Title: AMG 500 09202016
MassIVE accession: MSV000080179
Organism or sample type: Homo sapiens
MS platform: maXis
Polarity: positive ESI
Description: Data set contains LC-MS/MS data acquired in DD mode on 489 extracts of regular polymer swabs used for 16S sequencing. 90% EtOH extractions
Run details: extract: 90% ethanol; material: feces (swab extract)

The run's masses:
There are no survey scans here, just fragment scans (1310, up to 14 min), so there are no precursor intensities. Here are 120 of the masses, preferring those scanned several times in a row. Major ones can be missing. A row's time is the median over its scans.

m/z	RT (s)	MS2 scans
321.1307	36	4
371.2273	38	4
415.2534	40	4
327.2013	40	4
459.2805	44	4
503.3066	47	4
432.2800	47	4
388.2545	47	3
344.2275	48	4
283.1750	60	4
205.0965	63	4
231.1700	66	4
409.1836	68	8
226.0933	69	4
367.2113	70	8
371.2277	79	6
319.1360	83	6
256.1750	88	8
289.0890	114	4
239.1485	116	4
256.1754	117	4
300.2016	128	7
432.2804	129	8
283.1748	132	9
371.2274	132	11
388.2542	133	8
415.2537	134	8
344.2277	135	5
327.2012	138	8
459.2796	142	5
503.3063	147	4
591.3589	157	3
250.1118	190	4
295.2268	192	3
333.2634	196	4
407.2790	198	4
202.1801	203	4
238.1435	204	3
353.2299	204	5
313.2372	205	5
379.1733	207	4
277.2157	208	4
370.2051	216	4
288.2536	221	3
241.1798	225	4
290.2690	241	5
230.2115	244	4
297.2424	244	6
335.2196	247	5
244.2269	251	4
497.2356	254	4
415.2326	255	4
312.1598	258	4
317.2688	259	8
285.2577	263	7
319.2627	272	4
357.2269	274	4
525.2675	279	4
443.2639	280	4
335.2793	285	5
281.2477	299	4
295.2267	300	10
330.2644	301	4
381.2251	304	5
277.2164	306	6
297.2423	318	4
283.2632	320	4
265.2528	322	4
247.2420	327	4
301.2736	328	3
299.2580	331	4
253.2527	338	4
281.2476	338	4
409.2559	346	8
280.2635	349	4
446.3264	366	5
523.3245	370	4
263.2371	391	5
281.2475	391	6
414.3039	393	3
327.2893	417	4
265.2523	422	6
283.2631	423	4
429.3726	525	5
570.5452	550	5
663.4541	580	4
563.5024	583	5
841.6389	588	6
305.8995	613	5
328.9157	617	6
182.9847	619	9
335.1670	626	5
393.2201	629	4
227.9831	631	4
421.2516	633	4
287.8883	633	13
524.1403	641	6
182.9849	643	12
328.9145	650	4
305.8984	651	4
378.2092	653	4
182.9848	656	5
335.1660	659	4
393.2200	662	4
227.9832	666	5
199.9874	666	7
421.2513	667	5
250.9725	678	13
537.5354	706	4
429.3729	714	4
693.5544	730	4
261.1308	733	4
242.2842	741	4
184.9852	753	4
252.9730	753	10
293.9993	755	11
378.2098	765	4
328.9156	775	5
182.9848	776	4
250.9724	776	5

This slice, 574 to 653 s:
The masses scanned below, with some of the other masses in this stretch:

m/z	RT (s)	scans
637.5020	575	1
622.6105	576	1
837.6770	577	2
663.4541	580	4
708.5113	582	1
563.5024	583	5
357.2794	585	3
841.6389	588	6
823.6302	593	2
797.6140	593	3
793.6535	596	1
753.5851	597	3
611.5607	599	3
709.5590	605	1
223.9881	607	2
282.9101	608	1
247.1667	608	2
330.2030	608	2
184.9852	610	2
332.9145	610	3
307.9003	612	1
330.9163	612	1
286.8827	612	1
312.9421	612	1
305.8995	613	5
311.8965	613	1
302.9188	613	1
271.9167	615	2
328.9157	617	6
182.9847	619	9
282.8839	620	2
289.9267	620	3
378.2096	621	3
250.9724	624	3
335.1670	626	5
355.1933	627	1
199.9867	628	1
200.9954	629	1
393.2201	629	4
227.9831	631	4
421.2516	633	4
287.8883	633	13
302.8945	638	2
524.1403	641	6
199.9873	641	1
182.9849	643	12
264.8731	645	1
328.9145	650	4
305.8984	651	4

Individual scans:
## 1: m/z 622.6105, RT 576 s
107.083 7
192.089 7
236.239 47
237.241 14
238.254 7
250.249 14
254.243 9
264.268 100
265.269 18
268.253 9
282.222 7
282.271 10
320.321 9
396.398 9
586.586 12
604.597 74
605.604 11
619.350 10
Precursor loses H2O to 604.597, 2 H2O to 586.586.

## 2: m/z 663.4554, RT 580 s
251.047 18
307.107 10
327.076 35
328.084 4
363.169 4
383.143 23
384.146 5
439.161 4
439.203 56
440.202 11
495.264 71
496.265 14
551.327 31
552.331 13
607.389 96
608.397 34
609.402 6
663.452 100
[M+H]+ of Tris(2,4-di-tert-butylphenyl)phosphate (C42H63O4P); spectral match. CC(C)(C)c1ccc(OP(=O)(Oc2ccc(C(C)(C)C)cc2C(C)(C)C)Oc2ccc(C(C)(C)C)cc2C(C)(C)C)c(C(C)(C)C)c1. Class: Organic acids and derivatives > Organic phosphoric acids and derivatives.
Peak formulas, by exact mass:
- 327.076 C18H16O4P+
- 439.203 C26H32O4P+
- 495.264 C30H40O4P+
- 551.327 C34H48O4P+
- 607.389 C38H56O4P+ (C4H8 lost)
- 608.397 C38H57O4P+•
- 663.452 precursor

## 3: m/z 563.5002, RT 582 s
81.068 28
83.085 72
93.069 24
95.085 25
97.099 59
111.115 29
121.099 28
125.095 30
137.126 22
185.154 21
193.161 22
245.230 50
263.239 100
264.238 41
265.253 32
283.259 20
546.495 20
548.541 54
Tentative composition C34H68NaO4+.

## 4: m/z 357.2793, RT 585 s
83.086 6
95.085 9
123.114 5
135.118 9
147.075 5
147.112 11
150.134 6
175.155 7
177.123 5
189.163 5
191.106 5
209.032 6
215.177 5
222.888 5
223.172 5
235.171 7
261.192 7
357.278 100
Tentative composition C24H37O2+. A better scan would help confirm this.

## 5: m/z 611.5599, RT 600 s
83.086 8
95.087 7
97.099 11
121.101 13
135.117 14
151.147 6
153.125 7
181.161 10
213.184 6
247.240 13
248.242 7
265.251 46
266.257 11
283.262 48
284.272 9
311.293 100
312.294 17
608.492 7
Tentative composition C38H75O5+. Confidence 0.58.
Peak formulas, by exact mass:
- 83.086 C6H11+
- 121.101 C9H13+
- 135.117 C10H15+
- 151.147 C11H19+
- 213.184 C13H25O2+
- 247.240 C18H31+
- 265.251 C18H33O+
- 283.262 C18H35O2+
- 311.293 C20H39O2+

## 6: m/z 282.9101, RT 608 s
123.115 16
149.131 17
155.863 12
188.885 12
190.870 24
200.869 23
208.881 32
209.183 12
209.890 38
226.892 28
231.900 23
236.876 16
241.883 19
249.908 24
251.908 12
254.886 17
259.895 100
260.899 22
Reads as inorganic or metal-containing ion. Confidence 0.65.

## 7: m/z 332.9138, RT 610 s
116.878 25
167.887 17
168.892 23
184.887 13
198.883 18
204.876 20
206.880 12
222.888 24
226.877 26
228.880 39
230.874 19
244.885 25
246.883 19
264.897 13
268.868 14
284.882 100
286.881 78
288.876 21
Reads as inorganic or metal-containing ion. Confidence 0.80.

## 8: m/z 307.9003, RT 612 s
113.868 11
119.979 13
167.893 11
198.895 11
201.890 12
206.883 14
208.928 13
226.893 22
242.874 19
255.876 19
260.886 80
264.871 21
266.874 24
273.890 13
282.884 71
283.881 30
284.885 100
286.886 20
Reads as inorganic or metal-containing ion. Confidence 0.65.

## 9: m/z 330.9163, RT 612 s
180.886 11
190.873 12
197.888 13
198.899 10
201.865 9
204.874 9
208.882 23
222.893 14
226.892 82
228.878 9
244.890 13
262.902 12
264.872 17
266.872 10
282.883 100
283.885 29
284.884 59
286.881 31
Reads as inorganic or metal-containing ion. Confidence 0.80.

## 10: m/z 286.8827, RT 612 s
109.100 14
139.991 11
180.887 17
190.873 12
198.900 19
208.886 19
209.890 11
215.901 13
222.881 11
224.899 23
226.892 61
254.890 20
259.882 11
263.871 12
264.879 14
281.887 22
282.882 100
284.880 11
Reads as inorganic or metal-containing ion. Confidence 0.65.

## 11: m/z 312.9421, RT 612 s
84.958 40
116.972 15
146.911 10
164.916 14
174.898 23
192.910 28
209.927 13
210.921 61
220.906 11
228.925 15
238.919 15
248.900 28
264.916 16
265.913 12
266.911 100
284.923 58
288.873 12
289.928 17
Reads as inorganic or metal-containing ion. Confidence 0.65.

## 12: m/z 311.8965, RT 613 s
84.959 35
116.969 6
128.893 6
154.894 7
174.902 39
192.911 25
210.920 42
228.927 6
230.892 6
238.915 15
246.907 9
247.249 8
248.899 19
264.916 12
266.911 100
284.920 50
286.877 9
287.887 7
Reads as inorganic or metal-containing ion. Confidence 0.80.

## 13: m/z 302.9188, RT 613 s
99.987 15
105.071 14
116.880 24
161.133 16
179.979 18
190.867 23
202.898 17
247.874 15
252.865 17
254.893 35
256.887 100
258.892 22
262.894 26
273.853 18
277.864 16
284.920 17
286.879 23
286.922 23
Reads as inorganic or metal-containing ion. Confidence 0.65.

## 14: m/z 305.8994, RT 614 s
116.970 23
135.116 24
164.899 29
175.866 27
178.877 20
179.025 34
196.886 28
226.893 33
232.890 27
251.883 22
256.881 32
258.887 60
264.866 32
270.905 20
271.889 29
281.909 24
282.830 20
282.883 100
Reads as inorganic or metal-containing ion. Confidence 0.65.

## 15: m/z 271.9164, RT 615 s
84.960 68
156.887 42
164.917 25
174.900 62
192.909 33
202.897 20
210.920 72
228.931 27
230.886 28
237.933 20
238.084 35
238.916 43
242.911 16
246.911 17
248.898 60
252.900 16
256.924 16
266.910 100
Reads as inorganic or metal-containing ion. Confidence 0.65.

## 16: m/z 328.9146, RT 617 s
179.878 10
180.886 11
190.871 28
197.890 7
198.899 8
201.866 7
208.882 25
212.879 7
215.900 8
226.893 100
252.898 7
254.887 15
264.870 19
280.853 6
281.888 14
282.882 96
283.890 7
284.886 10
Reads as inorganic or metal-containing ion. Confidence 0.80.

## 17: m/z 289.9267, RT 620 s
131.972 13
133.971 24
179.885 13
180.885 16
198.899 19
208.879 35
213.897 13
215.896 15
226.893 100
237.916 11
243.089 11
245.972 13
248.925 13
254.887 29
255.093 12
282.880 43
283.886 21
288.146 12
Reads as inorganic or metal-containing ion. Confidence 0.65.

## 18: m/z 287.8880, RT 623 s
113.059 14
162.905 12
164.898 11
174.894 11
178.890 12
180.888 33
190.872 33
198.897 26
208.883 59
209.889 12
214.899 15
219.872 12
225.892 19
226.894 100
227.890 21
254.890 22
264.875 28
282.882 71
Reads as inorganic or metal-containing ion. Confidence 0.65.

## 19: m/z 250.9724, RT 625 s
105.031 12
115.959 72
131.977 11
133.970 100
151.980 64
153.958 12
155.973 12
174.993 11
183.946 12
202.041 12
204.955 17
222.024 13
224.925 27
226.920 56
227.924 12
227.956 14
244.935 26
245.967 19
Reads as inorganic or metal-containing ion. Confidence 0.65.

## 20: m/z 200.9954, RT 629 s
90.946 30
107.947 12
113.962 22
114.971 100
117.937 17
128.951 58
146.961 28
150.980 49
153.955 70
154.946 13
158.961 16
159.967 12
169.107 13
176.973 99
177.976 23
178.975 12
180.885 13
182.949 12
Reads as inorganic or metal-containing ion. Confidence 0.80.

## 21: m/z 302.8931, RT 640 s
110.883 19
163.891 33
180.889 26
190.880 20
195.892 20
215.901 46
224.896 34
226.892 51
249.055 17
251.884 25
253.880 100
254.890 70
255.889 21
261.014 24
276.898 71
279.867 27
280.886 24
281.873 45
Reads as inorganic or metal-containing ion. Confidence 0.65.

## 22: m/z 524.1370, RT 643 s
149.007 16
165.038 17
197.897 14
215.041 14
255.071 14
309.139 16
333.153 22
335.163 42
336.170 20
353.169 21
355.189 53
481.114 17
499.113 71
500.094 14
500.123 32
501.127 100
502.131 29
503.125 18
Unassigned.

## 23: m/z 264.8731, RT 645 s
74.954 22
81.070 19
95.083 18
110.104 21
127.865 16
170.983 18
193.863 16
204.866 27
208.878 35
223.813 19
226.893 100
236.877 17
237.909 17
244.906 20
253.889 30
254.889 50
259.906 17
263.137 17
Reads as inorganic or metal-containing ion. Confidence 0.65.

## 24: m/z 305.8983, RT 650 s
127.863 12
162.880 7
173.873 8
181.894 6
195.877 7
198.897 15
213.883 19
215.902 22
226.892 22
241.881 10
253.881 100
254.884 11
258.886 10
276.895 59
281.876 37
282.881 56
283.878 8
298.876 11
Reads as inorganic or metal-containing ion. Confidence 0.80.

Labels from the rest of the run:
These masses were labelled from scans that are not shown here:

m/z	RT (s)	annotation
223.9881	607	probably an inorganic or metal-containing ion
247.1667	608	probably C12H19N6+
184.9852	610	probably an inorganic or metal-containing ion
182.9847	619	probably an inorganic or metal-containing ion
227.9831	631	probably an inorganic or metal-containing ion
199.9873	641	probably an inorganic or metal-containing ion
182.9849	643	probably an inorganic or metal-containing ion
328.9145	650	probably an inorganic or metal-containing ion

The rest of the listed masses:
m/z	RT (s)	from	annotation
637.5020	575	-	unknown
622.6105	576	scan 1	unknown
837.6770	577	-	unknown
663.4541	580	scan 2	putatively Tris(2,4-di-tert-butylphenyl)phosphate, C42H63O4P [M+H]+, usually a lab contaminant
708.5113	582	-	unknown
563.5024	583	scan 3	tentatively C34H68NaO4+
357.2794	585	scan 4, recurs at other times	tentatively C24H37O2+ (perhaps background, or a peak's tail)
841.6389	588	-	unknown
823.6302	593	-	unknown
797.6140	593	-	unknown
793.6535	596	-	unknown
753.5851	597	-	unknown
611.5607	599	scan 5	tentatively C38H75O5+
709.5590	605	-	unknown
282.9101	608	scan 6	probably an inorganic or metal-containing ion
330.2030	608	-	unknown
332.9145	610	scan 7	probably an inorganic or metal-containing ion
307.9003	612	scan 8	probably an inorganic or metal-containing ion
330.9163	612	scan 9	probably an inorganic or metal-containing ion
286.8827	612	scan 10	probably an inorganic or metal-containing ion
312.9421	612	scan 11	probably an inorganic or metal-containing ion
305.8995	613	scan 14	probably an inorganic or metal-containing ion
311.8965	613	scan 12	probably an inorganic or metal-containing ion
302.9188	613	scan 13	probably an inorganic or metal-containing ion
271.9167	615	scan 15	probably an inorganic or metal-containing ion
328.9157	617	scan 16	probably an inorganic or metal-containing ion
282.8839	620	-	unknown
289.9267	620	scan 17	probably an inorganic or metal-containing ion
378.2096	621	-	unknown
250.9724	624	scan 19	probably an inorganic or metal-containing ion
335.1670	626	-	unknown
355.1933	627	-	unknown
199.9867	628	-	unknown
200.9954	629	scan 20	probably an inorganic or metal-containing ion
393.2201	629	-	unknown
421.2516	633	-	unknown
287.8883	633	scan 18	probably an inorganic or metal-containing ion
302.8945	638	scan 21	probably an inorganic or metal-containing ion
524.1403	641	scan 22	unknown
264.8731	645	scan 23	probably an inorganic or metal-containing ion
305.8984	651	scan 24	probably an inorganic or metal-containing ion